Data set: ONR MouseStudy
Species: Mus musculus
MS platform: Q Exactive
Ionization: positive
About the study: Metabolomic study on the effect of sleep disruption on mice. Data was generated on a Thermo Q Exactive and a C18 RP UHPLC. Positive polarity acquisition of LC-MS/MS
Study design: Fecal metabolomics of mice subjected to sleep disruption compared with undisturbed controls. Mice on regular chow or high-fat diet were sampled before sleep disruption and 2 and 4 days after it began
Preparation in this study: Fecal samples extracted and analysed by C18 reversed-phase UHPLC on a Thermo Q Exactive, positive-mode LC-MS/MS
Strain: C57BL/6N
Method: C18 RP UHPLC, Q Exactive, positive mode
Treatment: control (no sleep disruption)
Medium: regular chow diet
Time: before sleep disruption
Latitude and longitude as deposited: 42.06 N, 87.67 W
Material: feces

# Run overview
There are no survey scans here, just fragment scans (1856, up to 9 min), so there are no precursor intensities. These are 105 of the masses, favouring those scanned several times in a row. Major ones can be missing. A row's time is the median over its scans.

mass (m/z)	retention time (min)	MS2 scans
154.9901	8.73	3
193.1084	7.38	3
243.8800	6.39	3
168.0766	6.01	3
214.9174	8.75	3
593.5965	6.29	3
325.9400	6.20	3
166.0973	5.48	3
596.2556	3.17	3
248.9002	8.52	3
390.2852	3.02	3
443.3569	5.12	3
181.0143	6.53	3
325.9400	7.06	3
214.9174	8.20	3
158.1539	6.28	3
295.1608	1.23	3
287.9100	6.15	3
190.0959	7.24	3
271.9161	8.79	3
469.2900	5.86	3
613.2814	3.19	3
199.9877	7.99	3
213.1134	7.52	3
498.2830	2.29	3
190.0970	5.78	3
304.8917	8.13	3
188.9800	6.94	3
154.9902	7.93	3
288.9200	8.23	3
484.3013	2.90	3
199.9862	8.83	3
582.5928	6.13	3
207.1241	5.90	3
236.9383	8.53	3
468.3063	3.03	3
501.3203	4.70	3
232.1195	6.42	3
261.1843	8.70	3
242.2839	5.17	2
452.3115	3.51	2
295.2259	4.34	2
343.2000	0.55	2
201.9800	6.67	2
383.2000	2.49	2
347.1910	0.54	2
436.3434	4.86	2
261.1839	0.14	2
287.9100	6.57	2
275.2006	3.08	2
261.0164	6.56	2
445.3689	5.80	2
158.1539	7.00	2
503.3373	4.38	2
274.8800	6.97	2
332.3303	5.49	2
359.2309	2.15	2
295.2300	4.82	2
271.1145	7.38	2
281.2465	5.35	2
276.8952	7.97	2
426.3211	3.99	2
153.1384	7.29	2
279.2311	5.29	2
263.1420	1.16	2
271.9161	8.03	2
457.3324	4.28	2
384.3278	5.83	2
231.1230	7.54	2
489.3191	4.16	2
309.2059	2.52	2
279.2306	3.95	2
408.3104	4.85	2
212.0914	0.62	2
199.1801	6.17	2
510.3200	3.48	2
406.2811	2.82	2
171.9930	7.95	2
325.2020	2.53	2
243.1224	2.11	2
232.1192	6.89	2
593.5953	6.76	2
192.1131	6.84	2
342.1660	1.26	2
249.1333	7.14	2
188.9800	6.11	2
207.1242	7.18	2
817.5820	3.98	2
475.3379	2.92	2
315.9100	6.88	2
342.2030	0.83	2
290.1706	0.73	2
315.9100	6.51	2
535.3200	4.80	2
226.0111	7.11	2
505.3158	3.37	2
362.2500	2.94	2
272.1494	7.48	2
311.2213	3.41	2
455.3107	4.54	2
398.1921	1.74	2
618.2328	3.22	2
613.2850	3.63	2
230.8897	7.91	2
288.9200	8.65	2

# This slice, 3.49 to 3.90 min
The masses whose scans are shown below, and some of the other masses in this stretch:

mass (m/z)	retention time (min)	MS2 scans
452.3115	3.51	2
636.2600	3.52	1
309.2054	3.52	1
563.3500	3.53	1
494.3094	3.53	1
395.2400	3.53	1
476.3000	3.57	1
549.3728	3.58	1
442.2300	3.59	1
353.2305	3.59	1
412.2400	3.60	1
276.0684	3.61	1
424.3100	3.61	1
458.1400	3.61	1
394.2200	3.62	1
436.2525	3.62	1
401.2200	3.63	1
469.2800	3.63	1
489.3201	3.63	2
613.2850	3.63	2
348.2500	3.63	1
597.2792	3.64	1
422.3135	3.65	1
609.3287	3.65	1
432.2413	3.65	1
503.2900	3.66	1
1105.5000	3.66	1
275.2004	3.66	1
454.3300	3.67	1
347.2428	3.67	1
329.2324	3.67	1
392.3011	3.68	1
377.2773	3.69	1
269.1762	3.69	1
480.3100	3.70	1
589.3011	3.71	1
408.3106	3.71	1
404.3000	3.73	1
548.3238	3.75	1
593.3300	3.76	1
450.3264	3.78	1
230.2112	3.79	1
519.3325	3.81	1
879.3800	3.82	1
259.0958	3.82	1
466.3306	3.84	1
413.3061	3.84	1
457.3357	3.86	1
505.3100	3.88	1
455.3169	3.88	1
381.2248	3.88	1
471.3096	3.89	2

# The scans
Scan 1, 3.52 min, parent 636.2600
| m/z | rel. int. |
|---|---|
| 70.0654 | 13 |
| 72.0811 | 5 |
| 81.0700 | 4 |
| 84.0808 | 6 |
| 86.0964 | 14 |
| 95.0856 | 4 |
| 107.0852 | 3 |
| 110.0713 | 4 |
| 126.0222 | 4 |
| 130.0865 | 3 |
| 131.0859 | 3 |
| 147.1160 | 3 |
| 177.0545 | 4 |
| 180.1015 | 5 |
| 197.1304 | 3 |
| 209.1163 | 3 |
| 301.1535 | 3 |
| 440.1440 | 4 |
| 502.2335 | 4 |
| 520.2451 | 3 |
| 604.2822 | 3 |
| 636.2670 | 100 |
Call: By mass alone: 86.0964 C5H12N+, 84.0808 C5H10N+, 81.0700 C6H9+, 72.0811 C4H10N+, 70.0654 C4H8N+. Possible markers: 86.0964 (leucine or isoleucine immonium), 84.0808 (lysine or pipecolate immonium), 70.0654 (proline immonium). Formula: undetermined. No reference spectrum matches.

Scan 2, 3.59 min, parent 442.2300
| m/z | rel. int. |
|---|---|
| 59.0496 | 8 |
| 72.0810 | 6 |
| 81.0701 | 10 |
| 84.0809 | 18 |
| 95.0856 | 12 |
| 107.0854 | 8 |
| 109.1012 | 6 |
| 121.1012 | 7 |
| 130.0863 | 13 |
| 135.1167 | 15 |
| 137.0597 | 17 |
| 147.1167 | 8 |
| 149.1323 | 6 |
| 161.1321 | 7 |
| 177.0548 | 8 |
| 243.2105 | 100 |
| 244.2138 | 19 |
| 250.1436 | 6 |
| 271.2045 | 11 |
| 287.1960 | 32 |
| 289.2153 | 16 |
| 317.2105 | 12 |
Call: Ion formula probably C24H32N3O5+. The call may need more than this one scan.
Candidates for C24H31N3O5 [M+H]+, with the chance of each: Tyr-Phe-Leu, CC(C)CC(NC(=O)C(Cc1ccccc1)NC(=O)C(N)Cc1ccc(O)cc1)C(=O)O 0.05; Phe-Tyr-Leu, CC(C)CC(NC(=O)C(Cc1ccc(O)cc1)NC(=O)C(N)Cc1ccccc1)C(=O)O 0.04; Phe-Tyr-Ile, CCC(C)C(NC(=O)C(Cc1ccc(O)cc1)NC(=O)C(N)Cc1ccccc1)C(=O)O 0.03; not listed 0.88

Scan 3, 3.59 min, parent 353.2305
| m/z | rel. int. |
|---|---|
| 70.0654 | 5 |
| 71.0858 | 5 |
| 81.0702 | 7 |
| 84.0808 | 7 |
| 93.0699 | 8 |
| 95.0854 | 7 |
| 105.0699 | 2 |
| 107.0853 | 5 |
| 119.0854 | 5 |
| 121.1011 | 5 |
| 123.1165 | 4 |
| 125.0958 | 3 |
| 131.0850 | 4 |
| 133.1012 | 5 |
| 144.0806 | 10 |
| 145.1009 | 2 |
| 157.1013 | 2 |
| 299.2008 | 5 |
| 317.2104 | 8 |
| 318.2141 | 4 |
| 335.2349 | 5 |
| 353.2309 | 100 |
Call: Neutral losses: 2 H2O to 317.2104, 3 H2O to 299.2008. By mass alone: 144.0806 C10H10N+, 95.0854 C7H11+, 93.0699 C7H9+, 84.0808 C5H10N+, 81.0702 C6H9+. Possible markers: 84.0808 (lysine or pipecolate immonium). Formula: undetermined. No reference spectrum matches.

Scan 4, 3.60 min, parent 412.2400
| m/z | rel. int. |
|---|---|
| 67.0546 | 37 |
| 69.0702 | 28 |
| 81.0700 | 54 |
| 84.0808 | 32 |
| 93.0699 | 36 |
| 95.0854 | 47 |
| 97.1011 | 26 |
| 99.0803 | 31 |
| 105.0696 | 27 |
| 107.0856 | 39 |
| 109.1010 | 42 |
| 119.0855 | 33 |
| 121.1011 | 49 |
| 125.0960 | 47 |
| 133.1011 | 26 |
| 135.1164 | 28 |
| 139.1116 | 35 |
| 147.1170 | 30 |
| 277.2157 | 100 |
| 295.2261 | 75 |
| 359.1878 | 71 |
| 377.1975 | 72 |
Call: The ion is C18H38NO7S+.

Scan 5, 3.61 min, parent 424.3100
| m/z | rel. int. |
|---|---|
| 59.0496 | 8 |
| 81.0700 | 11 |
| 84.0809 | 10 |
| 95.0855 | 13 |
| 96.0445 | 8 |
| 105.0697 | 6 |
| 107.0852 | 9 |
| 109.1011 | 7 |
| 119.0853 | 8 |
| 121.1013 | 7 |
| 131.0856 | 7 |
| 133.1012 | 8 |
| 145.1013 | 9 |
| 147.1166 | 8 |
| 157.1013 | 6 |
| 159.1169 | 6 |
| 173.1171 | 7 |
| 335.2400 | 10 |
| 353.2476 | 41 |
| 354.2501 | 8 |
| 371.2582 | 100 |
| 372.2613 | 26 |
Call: By mass alone: 145.1013 C11H13+, 107.0852 C8H11+, 95.0855 C7H11+, 84.0809 C5H10N+, 81.0700 C6H9+. Formula: undetermined. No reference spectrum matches.

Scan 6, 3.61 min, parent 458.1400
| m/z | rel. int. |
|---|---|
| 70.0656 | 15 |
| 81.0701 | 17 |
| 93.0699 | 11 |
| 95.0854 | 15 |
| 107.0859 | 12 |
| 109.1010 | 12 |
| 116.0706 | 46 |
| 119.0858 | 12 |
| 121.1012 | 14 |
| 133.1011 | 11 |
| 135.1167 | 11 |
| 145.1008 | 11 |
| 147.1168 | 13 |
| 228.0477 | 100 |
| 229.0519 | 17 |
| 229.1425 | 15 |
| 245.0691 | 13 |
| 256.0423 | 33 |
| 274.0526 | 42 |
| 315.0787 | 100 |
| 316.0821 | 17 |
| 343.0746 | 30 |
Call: By mass alone: 147.1168 C11H15+, 116.0706 C5H10NO2+, 95.0854 C7H11+, 81.0701 C6H9+, 70.0656 C4H8N+. Formula candidates: C18H24N3O11+, score 0.20. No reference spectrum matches.

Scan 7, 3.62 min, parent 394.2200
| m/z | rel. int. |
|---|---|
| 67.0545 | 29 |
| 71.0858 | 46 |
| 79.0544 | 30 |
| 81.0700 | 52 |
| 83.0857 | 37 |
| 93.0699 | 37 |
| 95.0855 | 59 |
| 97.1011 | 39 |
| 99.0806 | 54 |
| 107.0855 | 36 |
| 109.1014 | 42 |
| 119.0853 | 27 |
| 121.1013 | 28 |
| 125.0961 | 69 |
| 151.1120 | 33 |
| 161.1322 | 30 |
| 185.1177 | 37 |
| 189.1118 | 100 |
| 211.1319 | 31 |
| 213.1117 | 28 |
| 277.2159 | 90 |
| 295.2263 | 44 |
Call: Tentatively Bisphenol A bis(2,3-dihydroxypropyl) ether, CC(C)(c1ccc(OCC(O)CO)cc1)c1ccc(OCC(O)CO)cc1 (C21H28O6, [M+NH4]+). This scan alone may not settle the call.
Candidates for C21H28O6 [M+NH4]+, with the chance of each: Bisphenol A bis(2,3-dihydroxypropyl) ether, CC(C)(c1ccc(OCC(O)CO)cc1)c1ccc(OCC(O)CO)cc1 0.57; not listed 0.43

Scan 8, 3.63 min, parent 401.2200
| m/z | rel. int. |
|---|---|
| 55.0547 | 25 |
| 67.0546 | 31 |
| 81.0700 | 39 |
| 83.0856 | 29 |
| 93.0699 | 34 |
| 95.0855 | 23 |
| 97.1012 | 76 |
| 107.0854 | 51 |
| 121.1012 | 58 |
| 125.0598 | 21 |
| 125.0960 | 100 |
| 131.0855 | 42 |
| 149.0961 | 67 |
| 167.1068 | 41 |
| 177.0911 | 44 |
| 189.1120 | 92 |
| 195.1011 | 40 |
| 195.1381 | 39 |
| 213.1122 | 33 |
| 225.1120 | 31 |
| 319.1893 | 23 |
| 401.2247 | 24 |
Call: By mass alone: 131.0855 C10H11+, 107.0854 C8H11+, 97.1012 C7H13+, 93.0699 C7H9+, 81.0700 C6H9+. Formula: undetermined. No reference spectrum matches.

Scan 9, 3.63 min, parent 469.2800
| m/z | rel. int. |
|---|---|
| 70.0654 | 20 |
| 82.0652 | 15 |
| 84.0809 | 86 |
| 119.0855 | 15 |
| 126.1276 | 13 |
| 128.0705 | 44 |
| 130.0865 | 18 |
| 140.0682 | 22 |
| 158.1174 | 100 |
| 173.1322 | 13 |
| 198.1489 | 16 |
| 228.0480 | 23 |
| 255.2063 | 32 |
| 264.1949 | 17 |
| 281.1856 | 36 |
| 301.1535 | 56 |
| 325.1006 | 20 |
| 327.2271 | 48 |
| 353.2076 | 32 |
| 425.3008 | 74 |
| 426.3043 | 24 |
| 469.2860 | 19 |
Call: Ion formula probably C21H37N6O6+. The call may need more than this one scan.
Candidates for C21H36N6O6 [M+H]+, with the chance of each: CC(NC(=O)C1CCCN1)C(=O)NCC(=O)N1CCCC1C(=O)NC(CCCCN)C(=O)O (in silico) 0.12; not listed 0.88

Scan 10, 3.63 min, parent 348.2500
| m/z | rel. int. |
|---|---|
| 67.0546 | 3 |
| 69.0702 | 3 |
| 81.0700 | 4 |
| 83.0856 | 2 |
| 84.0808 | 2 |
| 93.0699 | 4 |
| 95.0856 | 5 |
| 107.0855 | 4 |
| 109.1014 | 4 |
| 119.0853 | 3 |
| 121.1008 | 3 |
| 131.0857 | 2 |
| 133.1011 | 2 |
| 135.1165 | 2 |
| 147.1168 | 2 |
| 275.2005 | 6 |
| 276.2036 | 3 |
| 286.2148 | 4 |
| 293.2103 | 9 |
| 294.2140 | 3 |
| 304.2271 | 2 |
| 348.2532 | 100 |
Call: By mass alone: 109.1014 C8H13+, 107.0855 C8H11+, 95.0856 C7H11+, 93.0699 C7H9+, 81.0700 C6H9+. Formula: undetermined. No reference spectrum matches.

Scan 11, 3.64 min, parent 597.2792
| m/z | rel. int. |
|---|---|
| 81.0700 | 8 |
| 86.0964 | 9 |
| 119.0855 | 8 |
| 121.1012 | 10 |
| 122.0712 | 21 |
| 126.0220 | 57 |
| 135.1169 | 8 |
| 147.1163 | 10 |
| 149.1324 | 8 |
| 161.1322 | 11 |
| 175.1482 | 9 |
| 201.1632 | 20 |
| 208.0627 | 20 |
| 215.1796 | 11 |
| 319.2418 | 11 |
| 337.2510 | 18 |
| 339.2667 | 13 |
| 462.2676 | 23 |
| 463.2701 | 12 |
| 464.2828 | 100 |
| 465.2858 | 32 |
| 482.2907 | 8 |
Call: By mass alone: 161.1322 C12H17+, 147.1163 C11H15+, 135.1169 C10H15+, 86.0964 C5H12N+, 81.0700 C6H9+. Formula: undetermined. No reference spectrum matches.

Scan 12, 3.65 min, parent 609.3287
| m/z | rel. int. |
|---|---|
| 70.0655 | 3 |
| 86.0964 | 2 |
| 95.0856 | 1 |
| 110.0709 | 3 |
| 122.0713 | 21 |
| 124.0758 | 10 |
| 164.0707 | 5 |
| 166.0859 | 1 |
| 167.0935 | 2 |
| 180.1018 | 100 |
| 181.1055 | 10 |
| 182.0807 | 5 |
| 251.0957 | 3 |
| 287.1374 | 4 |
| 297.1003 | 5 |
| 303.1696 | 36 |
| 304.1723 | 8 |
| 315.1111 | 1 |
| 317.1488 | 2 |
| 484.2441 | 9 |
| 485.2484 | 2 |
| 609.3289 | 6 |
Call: Ion formula probably C33H45N4O7+.

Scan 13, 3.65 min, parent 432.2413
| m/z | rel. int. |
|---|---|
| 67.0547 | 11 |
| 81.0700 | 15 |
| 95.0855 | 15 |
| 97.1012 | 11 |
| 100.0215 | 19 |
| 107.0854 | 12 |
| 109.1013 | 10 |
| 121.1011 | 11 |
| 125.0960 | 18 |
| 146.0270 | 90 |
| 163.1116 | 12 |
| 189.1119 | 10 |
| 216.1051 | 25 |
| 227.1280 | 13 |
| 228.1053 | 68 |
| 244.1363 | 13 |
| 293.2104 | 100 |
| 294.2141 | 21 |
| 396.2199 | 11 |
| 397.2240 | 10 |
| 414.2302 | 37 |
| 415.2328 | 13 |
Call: Neutral losses: H2O to 414.2302, 2 H2O to 396.2199. Ion formula probably C21H38NO6S+. This scan alone may not settle the call.

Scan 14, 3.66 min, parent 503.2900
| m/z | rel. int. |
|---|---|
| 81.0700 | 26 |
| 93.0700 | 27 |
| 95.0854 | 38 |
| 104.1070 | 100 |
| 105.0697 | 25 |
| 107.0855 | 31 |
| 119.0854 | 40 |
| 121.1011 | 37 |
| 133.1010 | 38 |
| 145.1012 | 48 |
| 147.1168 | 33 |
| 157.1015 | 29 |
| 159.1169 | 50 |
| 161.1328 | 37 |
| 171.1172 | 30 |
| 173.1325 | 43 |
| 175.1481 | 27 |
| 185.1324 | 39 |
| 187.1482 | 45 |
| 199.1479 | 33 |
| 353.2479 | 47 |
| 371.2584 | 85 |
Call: By mass alone: 173.1325 C13H17+, 159.1169 C12H15+, 145.1012 C11H13+, 119.0854 C9H11+, 104.1070 C5H14NO+. Possible markers: 104.1070 (choline). Formula candidates: C31H39N2O4+, score 0.11. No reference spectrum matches.

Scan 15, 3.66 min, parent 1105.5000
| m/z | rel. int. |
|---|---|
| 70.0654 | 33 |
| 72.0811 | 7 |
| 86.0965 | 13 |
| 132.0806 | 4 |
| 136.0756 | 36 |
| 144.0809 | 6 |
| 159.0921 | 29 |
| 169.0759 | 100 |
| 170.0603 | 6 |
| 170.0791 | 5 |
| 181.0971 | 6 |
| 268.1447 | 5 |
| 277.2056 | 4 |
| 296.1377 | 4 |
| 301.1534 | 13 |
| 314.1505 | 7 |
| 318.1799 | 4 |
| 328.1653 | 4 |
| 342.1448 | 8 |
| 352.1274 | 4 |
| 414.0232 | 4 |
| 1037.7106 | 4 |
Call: By mass alone: 144.0809 C10H10N+, 86.0965 C5H12N+, 72.0811 C4H10N+, 70.0654 C4H8N+. Possible markers: 70.0654 (proline immonium). Formula: undetermined. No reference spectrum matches.

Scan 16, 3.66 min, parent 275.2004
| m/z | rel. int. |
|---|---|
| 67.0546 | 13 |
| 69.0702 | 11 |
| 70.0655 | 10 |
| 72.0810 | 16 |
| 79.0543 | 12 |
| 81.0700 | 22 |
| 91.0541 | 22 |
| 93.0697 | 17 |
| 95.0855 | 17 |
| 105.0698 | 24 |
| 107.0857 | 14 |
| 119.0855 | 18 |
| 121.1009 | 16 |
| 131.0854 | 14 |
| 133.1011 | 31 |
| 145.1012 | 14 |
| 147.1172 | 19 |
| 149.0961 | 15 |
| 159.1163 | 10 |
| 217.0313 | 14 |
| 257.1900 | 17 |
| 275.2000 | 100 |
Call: Neutral losses: H2O to 257.1900. By mass alone: 147.1172 C11H15+, 133.1011 C10H13+, 105.0698 C8H9+, 91.0541 C7H7+, 81.0700 C6H9+. Possible markers: 91.0541 (benzyl or tropylium). Formula: undetermined. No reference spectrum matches.

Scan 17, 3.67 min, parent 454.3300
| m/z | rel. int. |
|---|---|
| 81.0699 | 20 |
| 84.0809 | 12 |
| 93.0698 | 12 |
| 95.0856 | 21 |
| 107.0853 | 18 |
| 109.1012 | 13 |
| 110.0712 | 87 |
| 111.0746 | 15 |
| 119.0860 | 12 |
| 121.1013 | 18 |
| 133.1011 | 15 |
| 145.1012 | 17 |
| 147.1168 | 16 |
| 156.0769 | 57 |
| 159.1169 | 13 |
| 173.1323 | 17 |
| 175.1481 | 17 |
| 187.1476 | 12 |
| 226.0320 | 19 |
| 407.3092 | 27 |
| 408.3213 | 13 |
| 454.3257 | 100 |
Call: By mass alone: 173.1323 C13H17+, 145.1012 C11H13+, 107.0853 C8H11+, 95.0856 C7H11+, 81.0699 C6H9+. Formula: undetermined. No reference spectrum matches.

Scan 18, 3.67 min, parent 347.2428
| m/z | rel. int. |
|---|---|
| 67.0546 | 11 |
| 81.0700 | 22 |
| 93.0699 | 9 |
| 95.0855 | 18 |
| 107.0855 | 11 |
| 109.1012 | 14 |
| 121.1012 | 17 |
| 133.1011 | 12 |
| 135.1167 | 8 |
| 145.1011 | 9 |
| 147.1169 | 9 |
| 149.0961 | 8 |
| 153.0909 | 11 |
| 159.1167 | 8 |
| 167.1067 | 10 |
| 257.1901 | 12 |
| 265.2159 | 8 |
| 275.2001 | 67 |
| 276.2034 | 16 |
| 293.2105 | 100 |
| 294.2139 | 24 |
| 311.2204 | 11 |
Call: Neutral losses: 2 H2O to 311.2204, 3 H2O to 293.2105. Likely formula C18H34O6 ([M+H]+, ion C18H35O6+). Likely class: Fatty Acyls.

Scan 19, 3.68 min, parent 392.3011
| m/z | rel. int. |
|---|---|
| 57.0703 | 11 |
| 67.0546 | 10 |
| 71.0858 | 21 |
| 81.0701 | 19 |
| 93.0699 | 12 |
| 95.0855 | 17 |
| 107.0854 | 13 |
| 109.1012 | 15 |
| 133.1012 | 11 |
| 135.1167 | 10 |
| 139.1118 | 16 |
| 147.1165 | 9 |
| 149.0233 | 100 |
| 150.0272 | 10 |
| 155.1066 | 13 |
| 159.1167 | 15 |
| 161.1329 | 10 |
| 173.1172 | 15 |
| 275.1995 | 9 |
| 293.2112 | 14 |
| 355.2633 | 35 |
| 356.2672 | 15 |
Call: By mass alone: 159.1167 C12H15+, 109.1012 C8H13+, 95.0855 C7H11+, 81.0701 C6H9+, 71.0858 C5H11+. Formula: undetermined. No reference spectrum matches.

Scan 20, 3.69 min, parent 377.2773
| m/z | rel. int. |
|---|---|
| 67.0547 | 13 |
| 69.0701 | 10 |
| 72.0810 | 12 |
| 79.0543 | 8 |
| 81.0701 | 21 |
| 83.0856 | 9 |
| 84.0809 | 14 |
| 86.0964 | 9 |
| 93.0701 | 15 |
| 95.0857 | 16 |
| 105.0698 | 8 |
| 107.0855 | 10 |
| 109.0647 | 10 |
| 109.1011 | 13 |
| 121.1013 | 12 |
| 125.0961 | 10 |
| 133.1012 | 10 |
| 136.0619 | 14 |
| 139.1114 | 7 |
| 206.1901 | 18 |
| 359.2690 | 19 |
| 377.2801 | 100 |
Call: Neutral losses: H2O to 359.2690. Peaks explained: 359.2690 C22H35N2O2+, 206.1901 C14H24N+, 81.0701 C6H9+. Ion formula probably C22H37N2O3+.

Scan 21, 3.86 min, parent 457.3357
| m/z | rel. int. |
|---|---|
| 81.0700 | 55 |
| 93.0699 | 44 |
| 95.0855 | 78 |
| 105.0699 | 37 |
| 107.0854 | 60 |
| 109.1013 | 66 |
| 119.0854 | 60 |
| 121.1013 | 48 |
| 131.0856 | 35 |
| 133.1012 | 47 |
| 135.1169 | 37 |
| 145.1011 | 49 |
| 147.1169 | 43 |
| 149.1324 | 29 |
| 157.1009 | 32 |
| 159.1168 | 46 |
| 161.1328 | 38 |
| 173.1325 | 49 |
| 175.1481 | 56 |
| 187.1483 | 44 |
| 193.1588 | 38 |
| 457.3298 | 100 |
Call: By mass alone: 119.0854 C9H11+, 109.1013 C8H13+, 107.0854 C8H11+, 95.0855 C7H11+, 81.0700 C6H9+. Formula: undetermined. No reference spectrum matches.

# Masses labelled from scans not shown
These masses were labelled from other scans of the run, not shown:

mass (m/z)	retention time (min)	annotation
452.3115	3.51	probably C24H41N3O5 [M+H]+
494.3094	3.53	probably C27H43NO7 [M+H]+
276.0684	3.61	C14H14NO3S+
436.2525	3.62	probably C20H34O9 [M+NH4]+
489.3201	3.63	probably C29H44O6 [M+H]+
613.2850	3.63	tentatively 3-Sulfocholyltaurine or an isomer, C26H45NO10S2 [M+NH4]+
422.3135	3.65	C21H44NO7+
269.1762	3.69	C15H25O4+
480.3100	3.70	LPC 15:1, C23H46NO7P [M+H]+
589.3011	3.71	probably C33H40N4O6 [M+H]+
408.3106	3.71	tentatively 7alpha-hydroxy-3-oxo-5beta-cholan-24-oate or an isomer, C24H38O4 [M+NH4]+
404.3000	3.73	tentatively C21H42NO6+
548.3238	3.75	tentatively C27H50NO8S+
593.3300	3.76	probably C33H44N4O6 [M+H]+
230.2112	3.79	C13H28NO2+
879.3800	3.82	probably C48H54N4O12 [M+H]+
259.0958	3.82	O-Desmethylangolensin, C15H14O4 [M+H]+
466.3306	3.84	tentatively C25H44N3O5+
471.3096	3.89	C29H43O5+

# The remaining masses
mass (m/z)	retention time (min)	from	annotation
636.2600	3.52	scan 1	unlabelled
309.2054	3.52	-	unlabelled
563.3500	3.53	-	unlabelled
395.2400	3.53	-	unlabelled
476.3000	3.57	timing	probably [M+H-H2O]+ of the molecule that gives 494.3094 (C27H43NO7)
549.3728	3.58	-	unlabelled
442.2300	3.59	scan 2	tentatively C24H32N3O5+
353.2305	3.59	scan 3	unlabelled
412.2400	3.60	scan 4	C18H38NO7S+
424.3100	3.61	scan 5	unlabelled
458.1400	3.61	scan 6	unlabelled
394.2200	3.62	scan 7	tentatively Bisphenol A bis(2,3-dihydroxypropyl) ether, C21H28O6 [M+NH4]+, usually a lab contaminant
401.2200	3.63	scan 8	unlabelled
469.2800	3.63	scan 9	tentatively C21H37N6O6+
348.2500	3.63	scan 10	unlabelled
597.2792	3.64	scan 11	unlabelled
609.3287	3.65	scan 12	tentatively C33H45N4O7+
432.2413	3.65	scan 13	tentatively C21H38NO6S+
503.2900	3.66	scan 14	unlabelled
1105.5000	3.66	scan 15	unlabelled
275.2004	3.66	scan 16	unlabelled
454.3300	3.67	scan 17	unlabelled
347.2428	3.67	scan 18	probably C18H34O6 [M+H]+
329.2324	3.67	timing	probably [M+H-H2O]+ of the molecule that gives 347.2428 (C18H34O6)
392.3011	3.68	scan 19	unlabelled
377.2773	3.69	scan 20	tentatively C22H37N2O3+
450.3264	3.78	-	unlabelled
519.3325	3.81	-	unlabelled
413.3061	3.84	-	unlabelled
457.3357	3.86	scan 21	unlabelled
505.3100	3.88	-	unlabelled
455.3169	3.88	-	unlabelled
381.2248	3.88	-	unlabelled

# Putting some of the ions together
- At 3.53 min, 2 masses probably come from one molecule, C27H43NO7: 494.3094 [M+H]+ and 476.3000 [M+H-H2O]+.
- At 3.67 min, 2 masses probably come from one molecule, C18H34O6: 347.2428 [M+H]+ and 329.2324 [M+H-H2O]+.